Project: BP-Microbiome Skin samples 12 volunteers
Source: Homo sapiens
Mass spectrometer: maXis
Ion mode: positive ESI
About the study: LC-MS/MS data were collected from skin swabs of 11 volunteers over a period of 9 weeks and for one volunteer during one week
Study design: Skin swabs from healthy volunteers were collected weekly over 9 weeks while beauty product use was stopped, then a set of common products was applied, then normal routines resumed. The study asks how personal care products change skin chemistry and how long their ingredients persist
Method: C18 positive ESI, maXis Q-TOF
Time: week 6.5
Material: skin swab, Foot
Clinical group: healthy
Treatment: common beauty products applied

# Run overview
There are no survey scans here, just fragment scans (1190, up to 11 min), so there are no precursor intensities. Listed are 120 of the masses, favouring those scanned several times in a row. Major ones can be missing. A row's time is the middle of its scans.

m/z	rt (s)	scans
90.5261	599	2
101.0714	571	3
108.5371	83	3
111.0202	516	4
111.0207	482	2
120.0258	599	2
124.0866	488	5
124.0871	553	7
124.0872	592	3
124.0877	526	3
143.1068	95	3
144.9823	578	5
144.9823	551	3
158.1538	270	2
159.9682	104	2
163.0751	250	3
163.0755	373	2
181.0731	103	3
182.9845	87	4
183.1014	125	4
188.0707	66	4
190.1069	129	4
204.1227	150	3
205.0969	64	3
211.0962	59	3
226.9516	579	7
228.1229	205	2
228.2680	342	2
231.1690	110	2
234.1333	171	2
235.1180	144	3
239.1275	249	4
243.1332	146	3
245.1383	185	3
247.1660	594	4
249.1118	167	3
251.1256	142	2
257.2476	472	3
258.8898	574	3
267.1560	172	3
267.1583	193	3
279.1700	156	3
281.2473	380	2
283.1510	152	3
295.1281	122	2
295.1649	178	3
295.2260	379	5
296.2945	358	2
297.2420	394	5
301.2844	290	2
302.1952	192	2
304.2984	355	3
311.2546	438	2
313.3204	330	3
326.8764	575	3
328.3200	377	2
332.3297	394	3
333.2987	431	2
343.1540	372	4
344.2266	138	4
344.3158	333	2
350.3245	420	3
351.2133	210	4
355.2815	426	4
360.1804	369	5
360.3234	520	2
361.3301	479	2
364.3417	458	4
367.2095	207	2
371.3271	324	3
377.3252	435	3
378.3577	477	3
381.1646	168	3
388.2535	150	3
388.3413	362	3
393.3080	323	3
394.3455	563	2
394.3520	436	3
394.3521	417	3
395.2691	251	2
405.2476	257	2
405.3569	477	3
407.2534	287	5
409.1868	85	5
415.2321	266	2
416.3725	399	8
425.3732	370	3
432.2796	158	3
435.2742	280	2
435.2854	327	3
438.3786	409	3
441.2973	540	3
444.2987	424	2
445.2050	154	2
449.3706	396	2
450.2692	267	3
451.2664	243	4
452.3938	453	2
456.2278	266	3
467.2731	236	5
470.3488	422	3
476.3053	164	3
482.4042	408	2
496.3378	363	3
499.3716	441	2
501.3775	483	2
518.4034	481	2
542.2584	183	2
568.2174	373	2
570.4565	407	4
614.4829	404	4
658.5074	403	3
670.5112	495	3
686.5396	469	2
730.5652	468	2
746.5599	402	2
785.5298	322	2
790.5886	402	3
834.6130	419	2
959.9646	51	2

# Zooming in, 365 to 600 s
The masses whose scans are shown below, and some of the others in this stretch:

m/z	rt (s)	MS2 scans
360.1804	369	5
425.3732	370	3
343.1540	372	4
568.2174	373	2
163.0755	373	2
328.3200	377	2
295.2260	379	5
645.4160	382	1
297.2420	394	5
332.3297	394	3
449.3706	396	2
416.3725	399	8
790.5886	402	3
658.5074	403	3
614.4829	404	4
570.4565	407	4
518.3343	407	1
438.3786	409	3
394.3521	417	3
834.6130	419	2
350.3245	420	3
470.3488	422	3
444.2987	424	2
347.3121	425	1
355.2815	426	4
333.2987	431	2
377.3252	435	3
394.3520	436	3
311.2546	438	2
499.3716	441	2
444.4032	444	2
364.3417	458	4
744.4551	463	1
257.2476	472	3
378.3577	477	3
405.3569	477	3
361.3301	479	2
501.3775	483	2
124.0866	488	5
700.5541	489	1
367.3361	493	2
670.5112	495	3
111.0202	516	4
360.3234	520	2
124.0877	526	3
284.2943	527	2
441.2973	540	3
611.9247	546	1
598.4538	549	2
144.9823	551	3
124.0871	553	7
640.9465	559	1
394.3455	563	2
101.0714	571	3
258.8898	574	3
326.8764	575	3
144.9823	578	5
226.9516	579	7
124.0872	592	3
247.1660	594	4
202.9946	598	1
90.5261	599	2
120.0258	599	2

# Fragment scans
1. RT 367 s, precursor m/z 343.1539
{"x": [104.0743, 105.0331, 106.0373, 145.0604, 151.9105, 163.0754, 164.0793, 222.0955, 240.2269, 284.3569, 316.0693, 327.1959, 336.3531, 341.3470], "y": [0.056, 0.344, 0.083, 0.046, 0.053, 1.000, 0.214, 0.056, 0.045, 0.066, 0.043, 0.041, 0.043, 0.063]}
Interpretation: [M+H]+ of C20H22O5; a weak lead is Di(propylene glycol) dibenzoate, CC(COCC(C)OC(=O)c1ccccc1)OC(=O)c1ccccc1 or something close to it. A better scan would help confirm this. Confidence 0.69.
Assigned peaks:
105.0331: C7H5O+
163.0754: C10H11O2+
Possible structures for C20H22O5 [M+H]+ (probability):
Di(propylene glycol) dibenzoate, CC(COCC(C)OC(=O)c1ccccc1)OC(=O)c1ccccc1, p=0.39
3-(3-benzoyloxypropoxy)propyl benzoate, O=C(OCCCOCCCOC(=O)c1ccccc1)c1ccccc1, p=0.09
2-(2-benzoyloxypropoxy)propyl benzoate, CC(COC(=O)c1ccccc1)OCC(C)OC(=O)c1ccccc1, p=0.07
not listed, p=0.45

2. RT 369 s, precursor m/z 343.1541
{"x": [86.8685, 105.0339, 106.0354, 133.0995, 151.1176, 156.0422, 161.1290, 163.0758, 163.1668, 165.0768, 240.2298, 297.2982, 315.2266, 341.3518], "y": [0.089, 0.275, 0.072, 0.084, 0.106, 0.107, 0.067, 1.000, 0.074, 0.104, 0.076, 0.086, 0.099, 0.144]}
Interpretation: [M+H]+ of C20H22O5; best candidate, uncertain: Di(propylene glycol) dibenzoate, CC(COCC(C)OC(=O)c1ccccc1)OC(=O)c1ccccc1. Confidence 0.54.
Assigned peaks:
105.0339: C7H5O+
163.0758: C10H11O2+
165.0768: C6H13O5+
Possible structures for C20H22O5 [M+H]+ (probability):
Di(propylene glycol) dibenzoate, CC(COCC(C)OC(=O)c1ccccc1)OC(=O)c1ccccc1, p=0.54
2-(2-benzoyloxypropoxy)propyl benzoate, CC(COC(=O)c1ccccc1)OCC(C)OC(=O)c1ccccc1, p=0.08
3-(3-benzoyloxypropoxy)propyl benzoate, O=C(OCCCOCCCOC(=O)c1ccccc1)c1ccccc1, p=0.06
not listed, p=0.32

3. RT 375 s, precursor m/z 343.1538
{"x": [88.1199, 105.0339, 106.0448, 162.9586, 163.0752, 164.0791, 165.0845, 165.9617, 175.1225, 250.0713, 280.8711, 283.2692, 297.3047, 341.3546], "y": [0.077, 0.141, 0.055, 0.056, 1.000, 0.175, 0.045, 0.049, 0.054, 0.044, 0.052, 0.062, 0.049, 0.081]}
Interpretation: [M+H]+ of C20H22O5; probably Di(propylene glycol) dibenzoate, CC(COCC(C)OC(=O)c1ccccc1)OC(=O)c1ccccc1 or a near isomer. A better scan would help confirm this. Confidence 0.70.
Assigned peaks:
105.0339: C7H5O+
163.0752: C10H11O2+
Possible structures for C20H22O5 [M+H]+ (probability):
Di(propylene glycol) dibenzoate, CC(COCC(C)OC(=O)c1ccccc1)OC(=O)c1ccccc1, p=0.47
2-(2-benzoyloxypropoxy)propyl benzoate, CC(COC(=O)c1ccccc1)OCC(C)OC(=O)c1ccccc1, p=0.05
3-(3-benzoyloxypropoxy)propyl benzoate, O=C(OCCCOCCCOC(=O)c1ccccc1)c1ccccc1, p=0.05
not listed, p=0.43

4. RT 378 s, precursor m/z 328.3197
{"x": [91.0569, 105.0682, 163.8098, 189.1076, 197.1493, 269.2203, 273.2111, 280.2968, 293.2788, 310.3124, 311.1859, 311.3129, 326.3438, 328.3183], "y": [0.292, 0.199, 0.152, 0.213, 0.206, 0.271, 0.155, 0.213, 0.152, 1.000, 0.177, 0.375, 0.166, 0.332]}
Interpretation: Best ion formula, uncertain: C20H42NO2+. Some main peaks are unassigned, so the spectrum may be mixed.

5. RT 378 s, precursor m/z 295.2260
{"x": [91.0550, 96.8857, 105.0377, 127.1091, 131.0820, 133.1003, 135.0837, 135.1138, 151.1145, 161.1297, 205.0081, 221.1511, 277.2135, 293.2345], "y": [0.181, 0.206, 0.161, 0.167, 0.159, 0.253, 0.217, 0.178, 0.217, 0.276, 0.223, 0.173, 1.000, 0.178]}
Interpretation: Ion C18H31O3+, likely [M+H]+ of C18H30O3; structure open. Some main peaks are unassigned, so the spectrum may be mixed.

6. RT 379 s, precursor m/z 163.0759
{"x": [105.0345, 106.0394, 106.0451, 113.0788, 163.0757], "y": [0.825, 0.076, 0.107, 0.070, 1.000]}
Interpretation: Ion C10H11O2+, likely [M+H]+ of C10H10O2; structure open. Confidence 0.78.
Assigned peaks:
105.0345: C7H5O+ loss of C3H6O
163.0757: C10H11O2+ (precursor)
Possible structures for C10H10O2 [M+H]+ (probability):
Allyl benzoate, C=CCOC(=O)c1ccccc1, p=0.25
Benzoylacetone, CC(=O)CC(=O)c1ccccc1, p=0.11
1-(7-methoxycyclohepta-1,3,4,6-tetraen-1-yl)ethanone, COC1=CC=C=CC=C1C(C)=O, p=0.11
not listed, p=0.53

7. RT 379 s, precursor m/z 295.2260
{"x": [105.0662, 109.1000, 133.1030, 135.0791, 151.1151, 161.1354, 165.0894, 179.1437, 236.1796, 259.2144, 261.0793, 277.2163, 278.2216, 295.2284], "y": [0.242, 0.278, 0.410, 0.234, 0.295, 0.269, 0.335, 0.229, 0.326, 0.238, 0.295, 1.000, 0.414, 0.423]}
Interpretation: Composition C18H31O3+; not identified further.

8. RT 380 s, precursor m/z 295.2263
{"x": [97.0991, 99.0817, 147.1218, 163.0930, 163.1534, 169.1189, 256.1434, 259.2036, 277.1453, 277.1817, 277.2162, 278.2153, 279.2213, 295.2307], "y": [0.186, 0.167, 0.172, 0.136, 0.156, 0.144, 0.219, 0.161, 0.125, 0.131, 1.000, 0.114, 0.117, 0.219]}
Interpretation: Best ion formula, uncertain: C18H31O3+.

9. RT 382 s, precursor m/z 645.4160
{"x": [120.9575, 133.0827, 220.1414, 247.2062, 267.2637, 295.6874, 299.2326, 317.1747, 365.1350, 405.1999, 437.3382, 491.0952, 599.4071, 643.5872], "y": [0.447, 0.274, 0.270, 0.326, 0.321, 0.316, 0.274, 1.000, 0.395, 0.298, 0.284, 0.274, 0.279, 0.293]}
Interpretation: Losses from the precursor: CH2O2 to 599.4071.

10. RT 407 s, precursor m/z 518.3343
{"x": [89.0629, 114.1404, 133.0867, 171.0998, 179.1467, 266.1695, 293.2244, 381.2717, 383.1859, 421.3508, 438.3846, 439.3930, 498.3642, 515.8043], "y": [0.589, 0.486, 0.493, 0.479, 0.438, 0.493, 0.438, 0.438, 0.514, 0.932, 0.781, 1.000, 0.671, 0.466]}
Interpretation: Best ion formula, uncertain: C26H48NO9+. The call may need more than this one scan. Some main peaks are unassigned, so the spectrum may be mixed.

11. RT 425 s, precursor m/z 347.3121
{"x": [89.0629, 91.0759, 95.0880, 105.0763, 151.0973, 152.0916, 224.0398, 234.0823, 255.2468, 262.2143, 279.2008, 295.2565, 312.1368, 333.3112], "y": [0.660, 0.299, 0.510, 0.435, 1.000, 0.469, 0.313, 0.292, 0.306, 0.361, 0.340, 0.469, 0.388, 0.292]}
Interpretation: Best ion formula, uncertain: C20H43O4+. A better scan would help confirm this. Some main peaks are unassigned, so the spectrum may be mixed.

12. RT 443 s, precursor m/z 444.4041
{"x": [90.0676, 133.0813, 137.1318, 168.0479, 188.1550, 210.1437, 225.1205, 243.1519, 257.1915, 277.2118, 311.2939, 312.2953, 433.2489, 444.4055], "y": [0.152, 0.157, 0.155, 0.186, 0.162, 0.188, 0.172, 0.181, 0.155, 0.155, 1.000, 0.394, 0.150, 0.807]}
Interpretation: Best ion formula, uncertain: C26H54NO4+. Some main peaks are unassigned, so the spectrum may be mixed.

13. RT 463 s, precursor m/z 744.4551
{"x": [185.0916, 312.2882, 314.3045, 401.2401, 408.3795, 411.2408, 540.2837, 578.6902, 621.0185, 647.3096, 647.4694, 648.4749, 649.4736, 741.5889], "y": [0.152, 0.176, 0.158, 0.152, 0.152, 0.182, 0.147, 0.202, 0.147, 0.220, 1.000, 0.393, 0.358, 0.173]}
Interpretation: Unassigned.

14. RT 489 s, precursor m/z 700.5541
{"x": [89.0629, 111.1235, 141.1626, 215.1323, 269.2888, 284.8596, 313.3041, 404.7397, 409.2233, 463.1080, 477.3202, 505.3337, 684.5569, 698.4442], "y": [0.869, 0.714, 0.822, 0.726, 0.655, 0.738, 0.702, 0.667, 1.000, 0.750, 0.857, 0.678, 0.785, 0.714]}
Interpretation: Best ion formula, uncertain: C36H78NO11+. A better scan would help confirm this. Some main peaks are unassigned, so the spectrum may be mixed.

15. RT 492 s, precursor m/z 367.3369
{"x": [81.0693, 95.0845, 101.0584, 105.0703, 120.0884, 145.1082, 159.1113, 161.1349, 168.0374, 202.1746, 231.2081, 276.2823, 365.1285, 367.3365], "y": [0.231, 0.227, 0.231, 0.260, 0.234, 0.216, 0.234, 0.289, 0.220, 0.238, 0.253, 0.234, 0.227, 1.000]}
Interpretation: Best ion formula, uncertain: C27H43+. A better scan would help confirm this. Some main peaks are unassigned, so the spectrum may be mixed.

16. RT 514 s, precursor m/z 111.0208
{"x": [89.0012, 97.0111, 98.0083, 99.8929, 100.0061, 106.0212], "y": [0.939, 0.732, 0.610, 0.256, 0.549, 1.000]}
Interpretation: Best ion formula, uncertain: C2H8O3P+. A better scan would help confirm this. Some main peaks are unassigned, so the spectrum may be mixed.

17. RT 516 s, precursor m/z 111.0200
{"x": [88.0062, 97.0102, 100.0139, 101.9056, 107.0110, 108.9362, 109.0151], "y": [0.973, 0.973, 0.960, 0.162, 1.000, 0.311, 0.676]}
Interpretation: Best ion formula, uncertain: C2H8O3P+. A better scan would help confirm this. Some main peaks are unassigned, so the spectrum may be mixed.

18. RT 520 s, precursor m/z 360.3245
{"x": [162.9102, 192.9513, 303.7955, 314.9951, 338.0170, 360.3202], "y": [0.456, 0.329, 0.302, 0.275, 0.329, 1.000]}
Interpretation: Composition C22H43NNaO+; not identified further. Another ion of the same compound would help confirm this. Some main peaks are unassigned, so the spectrum may be mixed.

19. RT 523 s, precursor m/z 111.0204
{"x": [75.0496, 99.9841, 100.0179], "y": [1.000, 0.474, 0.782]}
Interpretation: Best ion formula, uncertain: C2H8O3P+. A better scan would help confirm this.

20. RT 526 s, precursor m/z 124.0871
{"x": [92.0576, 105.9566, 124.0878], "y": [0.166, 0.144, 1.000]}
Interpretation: Best ion formula, uncertain: C6H10N3+.

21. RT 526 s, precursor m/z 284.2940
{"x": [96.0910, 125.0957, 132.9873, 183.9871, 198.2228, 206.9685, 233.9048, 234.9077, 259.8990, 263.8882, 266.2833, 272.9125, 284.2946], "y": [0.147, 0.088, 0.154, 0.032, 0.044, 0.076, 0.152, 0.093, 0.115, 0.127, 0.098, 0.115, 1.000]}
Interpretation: Composition C18H38NO+; not identified further. A better scan would help confirm this.

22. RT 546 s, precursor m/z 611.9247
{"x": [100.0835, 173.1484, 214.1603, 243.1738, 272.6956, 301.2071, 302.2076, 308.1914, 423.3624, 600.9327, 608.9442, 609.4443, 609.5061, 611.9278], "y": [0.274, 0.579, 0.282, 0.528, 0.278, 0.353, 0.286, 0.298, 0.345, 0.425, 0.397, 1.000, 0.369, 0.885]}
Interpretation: No annotation.

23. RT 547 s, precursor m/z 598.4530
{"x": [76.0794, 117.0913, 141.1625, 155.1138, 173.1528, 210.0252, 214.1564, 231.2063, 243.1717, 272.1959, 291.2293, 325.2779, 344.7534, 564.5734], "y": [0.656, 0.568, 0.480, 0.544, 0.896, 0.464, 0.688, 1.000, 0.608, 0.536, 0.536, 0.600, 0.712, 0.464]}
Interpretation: Best ion formula, uncertain: C30H64NO10+. The call may need more than this one scan. Some main peaks are unassigned, so the spectrum may be mixed.

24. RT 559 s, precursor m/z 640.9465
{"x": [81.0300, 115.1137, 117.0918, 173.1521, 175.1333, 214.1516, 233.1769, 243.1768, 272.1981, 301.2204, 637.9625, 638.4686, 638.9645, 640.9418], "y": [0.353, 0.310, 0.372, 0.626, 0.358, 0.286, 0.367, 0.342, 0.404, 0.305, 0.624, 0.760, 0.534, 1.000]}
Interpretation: Small ions: 117.0918 C6H13O2+.

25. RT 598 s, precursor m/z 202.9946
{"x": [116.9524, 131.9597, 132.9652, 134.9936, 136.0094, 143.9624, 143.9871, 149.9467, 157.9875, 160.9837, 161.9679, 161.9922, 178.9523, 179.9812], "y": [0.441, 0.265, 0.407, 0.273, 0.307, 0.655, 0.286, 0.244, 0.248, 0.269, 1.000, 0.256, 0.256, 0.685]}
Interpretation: Best ion formula, uncertain: C6H7N2O2S2+. Some main peaks are unassigned, so the spectrum may be mixed.

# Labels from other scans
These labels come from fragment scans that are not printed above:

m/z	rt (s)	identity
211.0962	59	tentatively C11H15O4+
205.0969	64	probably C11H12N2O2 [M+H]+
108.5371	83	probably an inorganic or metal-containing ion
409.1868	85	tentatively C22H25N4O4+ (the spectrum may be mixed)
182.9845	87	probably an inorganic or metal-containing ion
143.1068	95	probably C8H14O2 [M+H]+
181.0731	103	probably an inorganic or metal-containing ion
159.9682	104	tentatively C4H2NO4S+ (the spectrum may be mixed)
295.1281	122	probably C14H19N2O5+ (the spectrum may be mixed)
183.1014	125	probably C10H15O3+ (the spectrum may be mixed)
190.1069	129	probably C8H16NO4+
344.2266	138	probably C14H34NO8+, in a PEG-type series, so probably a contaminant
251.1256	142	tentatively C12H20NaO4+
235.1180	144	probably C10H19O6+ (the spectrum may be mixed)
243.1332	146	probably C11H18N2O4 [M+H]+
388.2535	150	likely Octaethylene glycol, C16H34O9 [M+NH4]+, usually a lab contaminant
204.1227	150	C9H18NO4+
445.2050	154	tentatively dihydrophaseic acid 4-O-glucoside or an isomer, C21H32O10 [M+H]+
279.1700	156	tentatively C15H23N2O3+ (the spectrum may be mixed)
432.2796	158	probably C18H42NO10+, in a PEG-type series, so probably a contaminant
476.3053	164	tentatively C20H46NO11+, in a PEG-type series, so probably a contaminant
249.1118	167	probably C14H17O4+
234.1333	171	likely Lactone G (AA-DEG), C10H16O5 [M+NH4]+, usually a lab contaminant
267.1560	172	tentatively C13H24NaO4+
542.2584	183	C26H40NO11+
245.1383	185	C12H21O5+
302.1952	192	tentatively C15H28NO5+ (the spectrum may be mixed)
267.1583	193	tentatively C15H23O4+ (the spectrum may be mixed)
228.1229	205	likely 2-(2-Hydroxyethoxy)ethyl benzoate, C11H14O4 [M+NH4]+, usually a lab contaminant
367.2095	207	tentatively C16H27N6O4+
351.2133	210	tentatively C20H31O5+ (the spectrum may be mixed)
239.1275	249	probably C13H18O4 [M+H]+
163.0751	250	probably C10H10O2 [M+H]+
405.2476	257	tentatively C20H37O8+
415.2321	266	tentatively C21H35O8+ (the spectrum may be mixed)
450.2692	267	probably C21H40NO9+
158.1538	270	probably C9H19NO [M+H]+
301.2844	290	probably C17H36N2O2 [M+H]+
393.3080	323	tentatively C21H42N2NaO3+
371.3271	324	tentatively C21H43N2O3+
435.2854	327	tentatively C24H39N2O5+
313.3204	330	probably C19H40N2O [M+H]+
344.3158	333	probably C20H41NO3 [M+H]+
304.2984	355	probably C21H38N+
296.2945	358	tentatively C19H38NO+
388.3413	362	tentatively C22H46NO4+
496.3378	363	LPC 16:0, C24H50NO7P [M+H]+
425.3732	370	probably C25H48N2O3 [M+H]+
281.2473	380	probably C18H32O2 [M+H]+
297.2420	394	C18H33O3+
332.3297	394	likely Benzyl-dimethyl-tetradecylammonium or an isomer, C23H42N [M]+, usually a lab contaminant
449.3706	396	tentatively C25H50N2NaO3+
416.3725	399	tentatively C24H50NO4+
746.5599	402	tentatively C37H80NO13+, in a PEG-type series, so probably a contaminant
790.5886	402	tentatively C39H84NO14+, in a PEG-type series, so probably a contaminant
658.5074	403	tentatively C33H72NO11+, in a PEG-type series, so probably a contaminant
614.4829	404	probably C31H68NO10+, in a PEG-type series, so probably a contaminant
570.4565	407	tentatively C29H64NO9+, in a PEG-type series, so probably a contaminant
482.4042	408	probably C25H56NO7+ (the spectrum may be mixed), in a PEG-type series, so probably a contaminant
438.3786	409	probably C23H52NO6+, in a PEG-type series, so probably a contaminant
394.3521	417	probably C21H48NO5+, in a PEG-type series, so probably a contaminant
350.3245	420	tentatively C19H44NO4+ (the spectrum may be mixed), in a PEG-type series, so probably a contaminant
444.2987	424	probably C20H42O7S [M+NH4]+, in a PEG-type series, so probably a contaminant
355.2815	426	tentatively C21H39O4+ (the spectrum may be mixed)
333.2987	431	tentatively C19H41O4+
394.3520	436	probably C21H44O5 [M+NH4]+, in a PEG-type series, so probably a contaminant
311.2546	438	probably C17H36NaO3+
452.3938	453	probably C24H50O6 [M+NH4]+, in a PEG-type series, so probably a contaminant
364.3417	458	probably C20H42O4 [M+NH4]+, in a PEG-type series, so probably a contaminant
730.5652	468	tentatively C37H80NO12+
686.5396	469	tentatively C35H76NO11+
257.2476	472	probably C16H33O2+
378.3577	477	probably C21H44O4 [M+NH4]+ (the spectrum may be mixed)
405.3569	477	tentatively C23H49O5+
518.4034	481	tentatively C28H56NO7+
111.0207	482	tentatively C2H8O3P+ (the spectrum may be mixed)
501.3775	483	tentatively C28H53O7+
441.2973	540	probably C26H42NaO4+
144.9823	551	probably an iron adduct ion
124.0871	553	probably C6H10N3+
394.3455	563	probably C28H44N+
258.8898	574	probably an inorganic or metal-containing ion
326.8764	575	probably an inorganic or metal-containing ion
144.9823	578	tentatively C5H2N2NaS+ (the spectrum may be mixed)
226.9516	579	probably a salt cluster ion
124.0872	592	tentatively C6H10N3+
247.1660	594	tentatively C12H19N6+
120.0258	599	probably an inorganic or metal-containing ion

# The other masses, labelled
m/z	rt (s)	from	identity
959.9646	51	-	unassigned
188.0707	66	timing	probably [M+H-NH3]+ of the molecule that gives 205.0969 (C11H12N2O2)
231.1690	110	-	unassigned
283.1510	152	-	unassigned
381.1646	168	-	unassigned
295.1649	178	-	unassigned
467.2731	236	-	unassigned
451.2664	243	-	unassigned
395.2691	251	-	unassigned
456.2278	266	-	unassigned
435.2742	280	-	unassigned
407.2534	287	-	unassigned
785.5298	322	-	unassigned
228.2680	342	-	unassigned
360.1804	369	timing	probably [M+NH4]+ of the molecule that gives 343.1540 (likely Di(propylene glycol) dibenzoate or an isomer), usually a lab contaminant
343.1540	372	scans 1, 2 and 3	likely Di(propylene glycol) dibenzoate or an isomer, C20H22O5 [M+H]+, usually a lab contaminant
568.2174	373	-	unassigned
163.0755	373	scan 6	probably C10H10O2 [M+H]+
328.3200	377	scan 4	tentatively C20H42NO2+ (the spectrum may be mixed)
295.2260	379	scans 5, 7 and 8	probably C18H30O3 [M+H]+ (the spectrum may be mixed)
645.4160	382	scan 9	unassigned
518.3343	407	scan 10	tentatively C26H48NO9+ (the spectrum may be mixed)
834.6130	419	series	likely an ethoxylated polymer, one of a series with steps of C2H4O
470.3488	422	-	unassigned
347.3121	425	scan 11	tentatively C20H43O4+ (the spectrum may be mixed)
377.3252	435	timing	probably [M+H]+ of the molecule that gives 394.3520 (C21H44O5), in a PEG-type series, so probably a contaminant
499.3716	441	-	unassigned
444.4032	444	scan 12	tentatively C26H54NO4+ (the spectrum may be mixed)
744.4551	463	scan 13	unassigned
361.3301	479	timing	probably [M+H]+ of the molecule that gives 378.3577 (C21H44O4)
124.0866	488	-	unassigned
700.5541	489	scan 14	tentatively C36H78NO11+ (the spectrum may be mixed)
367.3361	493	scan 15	tentatively C27H43+ (the spectrum may be mixed)
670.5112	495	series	likely an ethoxylated polymer, one of a series with steps of C2H4O
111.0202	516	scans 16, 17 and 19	tentatively C2H8O3P+ (the spectrum may be mixed)
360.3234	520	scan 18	probably C22H43NNaO+ (the spectrum may be mixed)
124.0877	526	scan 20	tentatively C6H10N3+
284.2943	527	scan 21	probably C18H38NO+
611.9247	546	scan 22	unassigned
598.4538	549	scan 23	tentatively C30H64NO10+ (the spectrum may be mixed)
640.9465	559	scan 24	unassigned
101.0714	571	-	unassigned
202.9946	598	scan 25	tentatively C6H7N2O2S2+ (the spectrum may be mixed)
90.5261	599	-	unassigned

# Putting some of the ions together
- At 64 s, 2 masses probably come from one molecule, C11H12N2O2: 205.0969 [M+H]+ and 188.0707 [M+H-NH3]+.
- At 372 s, 2 masses probably come from one molecule, likely Di(propylene glycol) dibenzoate or an isomer (C20H22O5), usually a lab contaminant: 343.1540 [M+H]+ and 360.1804 [M+NH4]+.
- At 436 s, 2 masses probably come from one molecule, C21H44O5, in a PEG-type series, so probably a contaminant: 394.3520 [M+NH4]+ and 377.3252 [M+H]+.
- At 477 s, 2 masses probably come from one molecule, C21H44O4: 378.3577 [M+NH4]+ and 361.3301 [M+H]+.